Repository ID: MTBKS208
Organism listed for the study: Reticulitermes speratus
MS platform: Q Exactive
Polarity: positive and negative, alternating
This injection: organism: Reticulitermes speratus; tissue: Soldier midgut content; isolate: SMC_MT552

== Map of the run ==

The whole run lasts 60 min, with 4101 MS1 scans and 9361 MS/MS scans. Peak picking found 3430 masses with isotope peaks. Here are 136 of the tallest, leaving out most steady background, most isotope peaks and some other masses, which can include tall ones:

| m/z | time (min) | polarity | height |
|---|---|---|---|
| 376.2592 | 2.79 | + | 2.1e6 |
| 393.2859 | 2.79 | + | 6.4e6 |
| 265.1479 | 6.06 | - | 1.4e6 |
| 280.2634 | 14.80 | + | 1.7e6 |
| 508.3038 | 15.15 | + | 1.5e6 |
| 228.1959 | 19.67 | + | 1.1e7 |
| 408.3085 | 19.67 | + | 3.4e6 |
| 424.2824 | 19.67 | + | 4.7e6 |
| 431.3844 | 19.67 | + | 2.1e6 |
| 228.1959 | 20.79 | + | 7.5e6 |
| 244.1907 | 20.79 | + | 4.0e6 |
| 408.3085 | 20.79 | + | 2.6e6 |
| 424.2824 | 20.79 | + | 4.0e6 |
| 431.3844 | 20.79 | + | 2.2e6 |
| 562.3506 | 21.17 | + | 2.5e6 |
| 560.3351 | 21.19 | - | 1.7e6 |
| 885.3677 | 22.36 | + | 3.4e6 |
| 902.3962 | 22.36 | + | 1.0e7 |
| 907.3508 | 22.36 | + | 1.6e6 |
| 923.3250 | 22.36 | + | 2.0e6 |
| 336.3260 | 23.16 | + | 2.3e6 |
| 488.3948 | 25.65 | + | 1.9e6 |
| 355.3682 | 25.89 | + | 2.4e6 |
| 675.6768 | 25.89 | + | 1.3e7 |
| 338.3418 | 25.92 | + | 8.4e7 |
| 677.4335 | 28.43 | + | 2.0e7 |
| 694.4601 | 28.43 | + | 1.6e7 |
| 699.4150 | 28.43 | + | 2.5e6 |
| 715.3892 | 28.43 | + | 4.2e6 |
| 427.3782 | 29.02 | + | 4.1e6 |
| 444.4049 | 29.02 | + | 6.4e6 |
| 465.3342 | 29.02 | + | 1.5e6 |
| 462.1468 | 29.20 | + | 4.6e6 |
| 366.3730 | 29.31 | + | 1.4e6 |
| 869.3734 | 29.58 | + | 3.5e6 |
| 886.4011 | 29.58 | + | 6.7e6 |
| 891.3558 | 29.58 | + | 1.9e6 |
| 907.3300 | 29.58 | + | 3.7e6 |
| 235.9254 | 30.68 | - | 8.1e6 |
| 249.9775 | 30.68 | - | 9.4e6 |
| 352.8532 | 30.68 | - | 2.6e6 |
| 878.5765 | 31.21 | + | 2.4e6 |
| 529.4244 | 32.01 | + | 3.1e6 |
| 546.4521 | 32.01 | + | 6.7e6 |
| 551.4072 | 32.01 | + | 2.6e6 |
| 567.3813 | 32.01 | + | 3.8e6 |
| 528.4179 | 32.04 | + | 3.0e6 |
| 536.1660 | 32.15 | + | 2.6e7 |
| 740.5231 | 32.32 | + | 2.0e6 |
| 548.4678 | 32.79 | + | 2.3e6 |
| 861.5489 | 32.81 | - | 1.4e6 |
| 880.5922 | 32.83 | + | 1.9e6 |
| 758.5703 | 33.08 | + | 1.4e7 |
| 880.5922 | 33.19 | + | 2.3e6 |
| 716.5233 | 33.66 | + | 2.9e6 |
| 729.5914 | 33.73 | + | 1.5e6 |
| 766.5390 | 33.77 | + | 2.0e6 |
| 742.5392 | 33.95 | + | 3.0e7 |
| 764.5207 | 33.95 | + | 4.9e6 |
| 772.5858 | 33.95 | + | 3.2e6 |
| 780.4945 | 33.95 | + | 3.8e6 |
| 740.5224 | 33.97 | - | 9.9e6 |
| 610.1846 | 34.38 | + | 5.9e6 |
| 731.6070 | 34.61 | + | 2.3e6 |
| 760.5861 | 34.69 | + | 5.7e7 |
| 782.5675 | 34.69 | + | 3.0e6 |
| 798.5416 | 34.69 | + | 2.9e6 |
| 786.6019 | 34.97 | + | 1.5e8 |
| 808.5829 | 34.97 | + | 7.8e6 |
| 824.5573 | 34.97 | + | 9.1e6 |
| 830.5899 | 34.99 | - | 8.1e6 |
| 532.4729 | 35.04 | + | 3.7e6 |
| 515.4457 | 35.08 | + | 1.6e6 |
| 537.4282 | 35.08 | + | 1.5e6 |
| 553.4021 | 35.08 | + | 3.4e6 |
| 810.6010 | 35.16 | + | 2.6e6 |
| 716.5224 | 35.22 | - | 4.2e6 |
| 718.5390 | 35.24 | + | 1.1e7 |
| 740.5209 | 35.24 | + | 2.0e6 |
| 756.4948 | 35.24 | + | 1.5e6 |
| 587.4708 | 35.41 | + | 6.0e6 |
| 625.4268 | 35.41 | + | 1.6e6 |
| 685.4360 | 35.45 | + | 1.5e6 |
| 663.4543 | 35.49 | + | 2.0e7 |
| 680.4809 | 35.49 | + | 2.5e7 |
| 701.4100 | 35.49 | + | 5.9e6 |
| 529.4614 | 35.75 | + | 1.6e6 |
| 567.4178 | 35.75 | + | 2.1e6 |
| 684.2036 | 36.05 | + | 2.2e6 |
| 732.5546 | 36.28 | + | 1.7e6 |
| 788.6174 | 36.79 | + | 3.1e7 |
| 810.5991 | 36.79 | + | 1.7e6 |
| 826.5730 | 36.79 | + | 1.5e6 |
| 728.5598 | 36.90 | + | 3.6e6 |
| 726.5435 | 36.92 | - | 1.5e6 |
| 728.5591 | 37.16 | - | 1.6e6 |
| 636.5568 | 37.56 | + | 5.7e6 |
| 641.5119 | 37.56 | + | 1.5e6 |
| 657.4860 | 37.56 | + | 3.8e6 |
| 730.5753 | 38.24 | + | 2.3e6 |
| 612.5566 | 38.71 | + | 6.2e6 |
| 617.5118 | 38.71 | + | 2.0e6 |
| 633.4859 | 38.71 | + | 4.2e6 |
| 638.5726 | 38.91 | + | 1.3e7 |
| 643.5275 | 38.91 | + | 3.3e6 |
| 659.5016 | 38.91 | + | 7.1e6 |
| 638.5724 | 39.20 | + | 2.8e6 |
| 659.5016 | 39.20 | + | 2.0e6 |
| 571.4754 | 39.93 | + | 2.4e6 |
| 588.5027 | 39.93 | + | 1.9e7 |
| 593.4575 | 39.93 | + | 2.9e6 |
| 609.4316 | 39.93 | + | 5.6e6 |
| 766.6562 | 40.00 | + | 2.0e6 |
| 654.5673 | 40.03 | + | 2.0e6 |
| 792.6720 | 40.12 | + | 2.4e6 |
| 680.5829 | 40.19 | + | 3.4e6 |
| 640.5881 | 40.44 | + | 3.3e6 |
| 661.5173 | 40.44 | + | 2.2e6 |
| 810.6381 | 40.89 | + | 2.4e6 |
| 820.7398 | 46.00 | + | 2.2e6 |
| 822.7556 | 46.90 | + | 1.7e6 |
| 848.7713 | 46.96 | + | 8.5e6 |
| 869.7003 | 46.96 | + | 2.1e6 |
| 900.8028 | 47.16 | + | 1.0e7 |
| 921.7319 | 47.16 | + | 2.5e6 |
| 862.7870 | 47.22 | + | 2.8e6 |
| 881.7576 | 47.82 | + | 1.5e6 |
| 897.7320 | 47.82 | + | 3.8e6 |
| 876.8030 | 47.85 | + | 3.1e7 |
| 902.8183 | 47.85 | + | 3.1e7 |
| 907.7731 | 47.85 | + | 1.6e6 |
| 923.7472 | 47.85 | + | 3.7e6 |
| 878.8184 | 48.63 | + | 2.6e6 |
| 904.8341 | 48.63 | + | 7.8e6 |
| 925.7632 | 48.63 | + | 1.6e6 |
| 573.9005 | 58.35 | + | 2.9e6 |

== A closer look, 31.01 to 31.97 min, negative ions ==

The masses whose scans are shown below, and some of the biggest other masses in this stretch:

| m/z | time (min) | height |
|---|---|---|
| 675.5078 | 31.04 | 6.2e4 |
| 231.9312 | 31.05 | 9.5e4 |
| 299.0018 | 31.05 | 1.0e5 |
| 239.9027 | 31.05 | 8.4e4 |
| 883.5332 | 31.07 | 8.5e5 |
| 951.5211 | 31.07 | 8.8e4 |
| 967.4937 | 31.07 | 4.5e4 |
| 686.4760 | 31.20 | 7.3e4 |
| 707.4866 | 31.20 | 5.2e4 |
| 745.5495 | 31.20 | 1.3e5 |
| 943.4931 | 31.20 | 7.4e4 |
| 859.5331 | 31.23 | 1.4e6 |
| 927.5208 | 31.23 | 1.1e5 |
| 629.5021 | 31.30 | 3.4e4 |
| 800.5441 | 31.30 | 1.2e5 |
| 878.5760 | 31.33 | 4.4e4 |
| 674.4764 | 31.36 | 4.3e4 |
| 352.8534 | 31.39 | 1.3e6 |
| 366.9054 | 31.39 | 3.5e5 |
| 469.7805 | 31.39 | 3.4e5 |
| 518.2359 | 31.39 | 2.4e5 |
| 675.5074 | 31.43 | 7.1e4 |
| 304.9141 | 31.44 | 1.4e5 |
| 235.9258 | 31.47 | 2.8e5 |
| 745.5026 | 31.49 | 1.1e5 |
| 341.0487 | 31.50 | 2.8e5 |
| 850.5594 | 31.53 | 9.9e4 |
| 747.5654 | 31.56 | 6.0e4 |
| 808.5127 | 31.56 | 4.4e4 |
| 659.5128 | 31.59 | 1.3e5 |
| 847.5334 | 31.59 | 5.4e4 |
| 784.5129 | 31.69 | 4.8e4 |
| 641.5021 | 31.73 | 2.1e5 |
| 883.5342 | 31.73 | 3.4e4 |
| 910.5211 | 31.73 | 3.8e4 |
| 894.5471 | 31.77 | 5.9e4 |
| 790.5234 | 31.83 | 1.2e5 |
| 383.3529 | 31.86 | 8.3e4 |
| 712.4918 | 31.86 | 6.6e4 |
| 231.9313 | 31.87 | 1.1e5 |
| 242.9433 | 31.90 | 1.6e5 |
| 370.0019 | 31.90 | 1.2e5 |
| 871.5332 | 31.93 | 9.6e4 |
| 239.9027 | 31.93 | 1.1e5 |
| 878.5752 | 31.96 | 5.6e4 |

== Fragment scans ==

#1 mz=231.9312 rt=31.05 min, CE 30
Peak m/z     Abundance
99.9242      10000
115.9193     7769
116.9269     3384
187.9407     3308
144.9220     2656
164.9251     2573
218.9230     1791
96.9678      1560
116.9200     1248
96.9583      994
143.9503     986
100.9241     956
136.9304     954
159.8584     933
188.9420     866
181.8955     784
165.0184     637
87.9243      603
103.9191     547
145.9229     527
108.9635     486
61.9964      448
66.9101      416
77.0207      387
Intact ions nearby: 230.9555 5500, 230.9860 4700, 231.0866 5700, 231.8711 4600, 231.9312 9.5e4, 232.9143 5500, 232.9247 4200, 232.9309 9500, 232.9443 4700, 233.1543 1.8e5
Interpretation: Likely inorganic or metal-containing ion. Estimated probability 0.80.

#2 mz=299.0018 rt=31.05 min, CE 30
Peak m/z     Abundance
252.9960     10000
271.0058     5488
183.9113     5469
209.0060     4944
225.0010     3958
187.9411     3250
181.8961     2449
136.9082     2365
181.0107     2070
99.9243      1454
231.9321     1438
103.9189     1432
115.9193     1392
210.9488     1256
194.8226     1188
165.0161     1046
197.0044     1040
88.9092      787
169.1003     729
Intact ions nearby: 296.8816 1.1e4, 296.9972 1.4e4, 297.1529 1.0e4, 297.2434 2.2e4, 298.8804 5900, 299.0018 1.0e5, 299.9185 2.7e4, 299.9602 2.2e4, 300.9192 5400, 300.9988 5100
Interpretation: Neutral losses: CH2O2 to 252.9960, C2H2O3 to 225.0010. No formula scored well. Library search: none.

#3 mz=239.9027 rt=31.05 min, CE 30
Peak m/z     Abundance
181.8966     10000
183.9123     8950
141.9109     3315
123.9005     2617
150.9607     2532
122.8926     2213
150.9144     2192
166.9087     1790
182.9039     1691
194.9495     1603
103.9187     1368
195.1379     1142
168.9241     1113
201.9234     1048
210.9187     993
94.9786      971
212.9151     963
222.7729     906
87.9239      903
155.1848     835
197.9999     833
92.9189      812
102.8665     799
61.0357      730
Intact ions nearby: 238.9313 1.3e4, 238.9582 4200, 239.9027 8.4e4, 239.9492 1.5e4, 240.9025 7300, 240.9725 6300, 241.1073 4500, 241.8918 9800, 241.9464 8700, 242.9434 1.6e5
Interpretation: Likely inorganic or metal-containing ion. Estimated probability 0.80.

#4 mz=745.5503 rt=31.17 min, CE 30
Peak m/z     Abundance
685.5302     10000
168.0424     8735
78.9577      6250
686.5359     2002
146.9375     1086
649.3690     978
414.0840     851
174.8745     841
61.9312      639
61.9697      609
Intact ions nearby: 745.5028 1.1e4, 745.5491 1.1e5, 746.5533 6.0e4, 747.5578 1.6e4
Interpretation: [M+HCOO]- of SM 34:2;O2, C39H77N2O6P (rule-based lipid annotation). Sum composition; the individual chains are not resolved.
Fragment ions:
m/z 685.5302 C38H74N2O6P- (loss of C2H4O2)
m/z 168.0424 C8H8O4-•

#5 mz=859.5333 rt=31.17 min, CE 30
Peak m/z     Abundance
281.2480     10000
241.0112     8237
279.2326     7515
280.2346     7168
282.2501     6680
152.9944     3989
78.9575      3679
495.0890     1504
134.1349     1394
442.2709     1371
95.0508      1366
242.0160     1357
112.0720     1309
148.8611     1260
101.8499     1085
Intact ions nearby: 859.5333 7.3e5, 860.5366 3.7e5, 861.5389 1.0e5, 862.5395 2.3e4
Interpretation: Lipid: PI 18:1_18:2 (C45H81O13P, [M-H]-). Double-bond positions are not determined.
Fragment ions:
m/z 95.0508 C6H7O-

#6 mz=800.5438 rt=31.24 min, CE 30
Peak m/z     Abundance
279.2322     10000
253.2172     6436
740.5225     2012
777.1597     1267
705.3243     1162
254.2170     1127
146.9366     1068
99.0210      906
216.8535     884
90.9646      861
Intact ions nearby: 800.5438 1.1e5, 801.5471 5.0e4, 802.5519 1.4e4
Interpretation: phosphatidylcholine; PC 16:1_18:2; C42H78NO8P; [M+HCOO]-.
Fragment ions:
m/z 253.2172 C16H29O2-
m/z 99.0210 CH8O3P-

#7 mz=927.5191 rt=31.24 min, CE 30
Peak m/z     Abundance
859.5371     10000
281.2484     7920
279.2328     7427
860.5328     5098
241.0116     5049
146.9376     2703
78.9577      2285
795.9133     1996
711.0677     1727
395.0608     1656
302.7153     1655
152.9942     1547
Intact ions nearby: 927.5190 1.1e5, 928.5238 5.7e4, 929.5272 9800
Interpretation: Comes out with scan 5, and together they fit one molecule, C45H81O13P, as [M-H]- there and [M-H+HCOONa]- here. The ion is then C46H81NaO15P-.

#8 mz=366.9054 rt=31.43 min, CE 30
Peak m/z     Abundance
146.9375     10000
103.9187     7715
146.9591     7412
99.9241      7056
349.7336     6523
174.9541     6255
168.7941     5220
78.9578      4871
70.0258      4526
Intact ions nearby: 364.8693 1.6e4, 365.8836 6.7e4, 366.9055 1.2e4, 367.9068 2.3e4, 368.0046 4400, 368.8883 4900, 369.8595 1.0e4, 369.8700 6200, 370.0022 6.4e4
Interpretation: Likely inorganic or metal-containing ion. Estimated probability 0.65.

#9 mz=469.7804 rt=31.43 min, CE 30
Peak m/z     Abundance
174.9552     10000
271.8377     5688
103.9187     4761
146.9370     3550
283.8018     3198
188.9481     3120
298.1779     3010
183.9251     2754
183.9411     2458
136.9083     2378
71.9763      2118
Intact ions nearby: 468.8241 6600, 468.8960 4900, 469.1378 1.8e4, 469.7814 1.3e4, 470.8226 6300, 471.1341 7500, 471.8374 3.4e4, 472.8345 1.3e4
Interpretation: Likely inorganic or metal-containing ion. Estimated probability 0.80. The spectrum may be mixed.

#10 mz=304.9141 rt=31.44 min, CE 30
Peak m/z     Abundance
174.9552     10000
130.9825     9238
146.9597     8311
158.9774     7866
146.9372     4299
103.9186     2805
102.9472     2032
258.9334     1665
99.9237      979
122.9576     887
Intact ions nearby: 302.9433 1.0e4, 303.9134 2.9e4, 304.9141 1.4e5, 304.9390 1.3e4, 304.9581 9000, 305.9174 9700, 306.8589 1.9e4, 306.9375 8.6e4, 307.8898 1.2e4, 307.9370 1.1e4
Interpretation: Likely inorganic or metal-containing ion. Estimated probability 0.80.

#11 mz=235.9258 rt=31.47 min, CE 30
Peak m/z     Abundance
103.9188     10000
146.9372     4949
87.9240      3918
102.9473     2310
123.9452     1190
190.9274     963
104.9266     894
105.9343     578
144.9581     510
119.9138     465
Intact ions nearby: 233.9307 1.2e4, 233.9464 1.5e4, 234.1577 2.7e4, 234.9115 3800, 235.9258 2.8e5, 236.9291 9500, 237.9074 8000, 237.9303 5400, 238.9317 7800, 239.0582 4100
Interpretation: Likely inorganic or metal-containing ion. Estimated probability 0.80.

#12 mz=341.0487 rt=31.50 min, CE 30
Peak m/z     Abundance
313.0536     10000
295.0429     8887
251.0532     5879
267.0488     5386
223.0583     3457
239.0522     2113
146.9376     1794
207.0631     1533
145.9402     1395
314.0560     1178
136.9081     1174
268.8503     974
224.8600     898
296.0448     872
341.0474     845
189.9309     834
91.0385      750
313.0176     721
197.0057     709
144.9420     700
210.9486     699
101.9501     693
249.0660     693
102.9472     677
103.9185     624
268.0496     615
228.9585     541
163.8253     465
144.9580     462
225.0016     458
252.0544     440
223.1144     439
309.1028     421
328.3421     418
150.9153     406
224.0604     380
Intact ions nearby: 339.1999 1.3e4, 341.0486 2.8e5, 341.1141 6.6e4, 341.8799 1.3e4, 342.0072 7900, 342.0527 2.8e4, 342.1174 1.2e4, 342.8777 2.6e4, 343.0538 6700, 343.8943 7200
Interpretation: Neutral losses: CO to 313.0536, C2H2O3 to 267.0488. No formula scored well. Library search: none.

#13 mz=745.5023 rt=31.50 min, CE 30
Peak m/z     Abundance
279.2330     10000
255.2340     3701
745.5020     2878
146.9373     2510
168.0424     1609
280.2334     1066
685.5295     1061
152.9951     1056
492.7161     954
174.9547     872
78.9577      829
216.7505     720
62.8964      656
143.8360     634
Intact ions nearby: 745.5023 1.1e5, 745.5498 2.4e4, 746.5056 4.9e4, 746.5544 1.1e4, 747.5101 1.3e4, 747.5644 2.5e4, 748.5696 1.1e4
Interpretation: Level 3: PG 16:0_18:2 | C40H75O10P | [M-H]-. Chain lengths come from the fragments; sn-positions and double-bond positions are open.
Fragment ions:
m/z 745.5020 C40H74O10P- precursor
m/z 279.2330 C18H31O2-
m/z 255.2340 C16H31O2-
m/z 168.0424 C8H8O4-•

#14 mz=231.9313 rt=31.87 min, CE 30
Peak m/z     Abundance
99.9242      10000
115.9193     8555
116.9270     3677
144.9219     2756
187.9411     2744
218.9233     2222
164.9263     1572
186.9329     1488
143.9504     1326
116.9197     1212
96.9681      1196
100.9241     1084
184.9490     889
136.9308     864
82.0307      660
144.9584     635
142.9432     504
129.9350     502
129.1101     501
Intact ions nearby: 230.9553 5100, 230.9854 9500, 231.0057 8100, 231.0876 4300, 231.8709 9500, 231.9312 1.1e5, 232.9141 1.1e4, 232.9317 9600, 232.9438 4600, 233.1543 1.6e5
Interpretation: Likely inorganic or metal-containing ion. Estimated probability 0.80.

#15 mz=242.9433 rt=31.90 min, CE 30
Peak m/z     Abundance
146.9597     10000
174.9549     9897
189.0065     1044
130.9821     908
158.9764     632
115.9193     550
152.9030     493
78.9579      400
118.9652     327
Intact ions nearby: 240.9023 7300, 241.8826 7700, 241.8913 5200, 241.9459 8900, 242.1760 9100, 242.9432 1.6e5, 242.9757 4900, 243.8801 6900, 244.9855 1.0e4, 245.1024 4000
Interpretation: Likely inorganic or metal-containing ion. Estimated probability 0.80.

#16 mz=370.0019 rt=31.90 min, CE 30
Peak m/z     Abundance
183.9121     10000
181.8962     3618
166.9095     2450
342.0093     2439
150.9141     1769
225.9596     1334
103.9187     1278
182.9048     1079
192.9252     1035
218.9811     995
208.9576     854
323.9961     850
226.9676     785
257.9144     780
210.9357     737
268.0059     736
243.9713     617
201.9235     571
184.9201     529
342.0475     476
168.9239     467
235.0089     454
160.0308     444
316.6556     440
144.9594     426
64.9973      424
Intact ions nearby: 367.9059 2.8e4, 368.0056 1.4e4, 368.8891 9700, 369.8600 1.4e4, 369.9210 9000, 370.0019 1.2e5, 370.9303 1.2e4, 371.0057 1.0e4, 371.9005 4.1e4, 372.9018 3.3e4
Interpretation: Likely inorganic or metal-containing ion. Estimated probability 0.80.

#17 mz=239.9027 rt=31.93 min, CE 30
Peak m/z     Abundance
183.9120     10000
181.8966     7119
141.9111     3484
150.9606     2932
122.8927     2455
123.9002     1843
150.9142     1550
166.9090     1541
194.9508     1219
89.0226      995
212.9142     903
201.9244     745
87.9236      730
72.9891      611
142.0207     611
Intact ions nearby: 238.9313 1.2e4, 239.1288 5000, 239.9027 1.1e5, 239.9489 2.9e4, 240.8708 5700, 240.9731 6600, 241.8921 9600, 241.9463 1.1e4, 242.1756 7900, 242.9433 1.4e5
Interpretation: Likely inorganic or metal-containing ion. Estimated probability 0.80.

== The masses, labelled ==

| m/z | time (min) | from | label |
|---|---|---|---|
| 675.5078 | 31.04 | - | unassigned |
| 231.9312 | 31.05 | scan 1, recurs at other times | probably an inorganic or metal-containing ion (perhaps background, or a peak's tail) |
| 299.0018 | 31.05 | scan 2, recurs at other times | unassigned (perhaps background, or a peak's tail) |
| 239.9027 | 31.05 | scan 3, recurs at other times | probably an inorganic or metal-containing ion (perhaps background, or a peak's tail) |
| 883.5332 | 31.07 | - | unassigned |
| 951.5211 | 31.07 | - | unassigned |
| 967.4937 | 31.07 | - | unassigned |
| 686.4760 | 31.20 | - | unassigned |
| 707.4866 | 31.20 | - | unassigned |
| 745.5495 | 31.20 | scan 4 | SM 34:2;O2, C39H77N2O6P [M+HCOO]- |
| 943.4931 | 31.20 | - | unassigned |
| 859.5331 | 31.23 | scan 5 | PI 18:1_18:2, C45H81O13P [M-H]- |
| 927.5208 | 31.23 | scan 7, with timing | probably [M-H+HCOONa]- of the molecule that gives 859.5331 (PI 18:1_18:2) |
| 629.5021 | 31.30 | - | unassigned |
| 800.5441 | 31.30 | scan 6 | PC 16:1_18:2, C42H78NO8P [M+HCOO]- |
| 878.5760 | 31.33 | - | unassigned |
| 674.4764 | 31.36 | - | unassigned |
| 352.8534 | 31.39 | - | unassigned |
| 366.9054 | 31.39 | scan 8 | probably an inorganic or metal-containing ion |
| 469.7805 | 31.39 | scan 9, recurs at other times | probably an inorganic or metal-containing ion (perhaps background, or a peak's tail) |
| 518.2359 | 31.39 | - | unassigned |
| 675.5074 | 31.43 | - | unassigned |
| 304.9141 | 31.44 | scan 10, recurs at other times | probably an inorganic or metal-containing ion (perhaps background, or a peak's tail) |
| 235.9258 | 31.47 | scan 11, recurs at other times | probably an inorganic or metal-containing ion (perhaps background, or a peak's tail) |
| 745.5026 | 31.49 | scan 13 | PG 16:0_18:2 or its isomer BMP, C40H75O10P [M-H]- |
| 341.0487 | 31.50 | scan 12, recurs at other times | unassigned (perhaps background, or a peak's tail) |
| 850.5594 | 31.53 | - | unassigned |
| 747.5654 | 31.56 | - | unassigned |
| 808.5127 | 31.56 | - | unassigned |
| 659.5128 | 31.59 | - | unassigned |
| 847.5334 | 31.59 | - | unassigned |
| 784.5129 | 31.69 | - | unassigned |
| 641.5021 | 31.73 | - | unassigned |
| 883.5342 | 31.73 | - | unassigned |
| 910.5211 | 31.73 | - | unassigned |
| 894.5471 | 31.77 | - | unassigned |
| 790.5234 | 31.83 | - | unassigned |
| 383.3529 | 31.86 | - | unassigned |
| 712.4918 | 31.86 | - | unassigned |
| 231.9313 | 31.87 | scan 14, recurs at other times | probably an inorganic or metal-containing ion (perhaps background, or a peak's tail) |
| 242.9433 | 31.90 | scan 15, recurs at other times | probably an inorganic or metal-containing ion (perhaps background, or a peak's tail) |
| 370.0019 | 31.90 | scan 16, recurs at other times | probably an inorganic or metal-containing ion (perhaps background, or a peak's tail) |
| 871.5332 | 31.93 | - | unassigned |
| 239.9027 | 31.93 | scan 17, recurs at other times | probably an inorganic or metal-containing ion (perhaps background, or a peak's tail) |
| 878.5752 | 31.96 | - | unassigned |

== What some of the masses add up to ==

- At 31.23 min, 2 masses probably come from one molecule, PI 18:1_18:2 (C45H81O13P): 859.5331 [M-H]- and 927.5208 [M-H+HCOONa]-.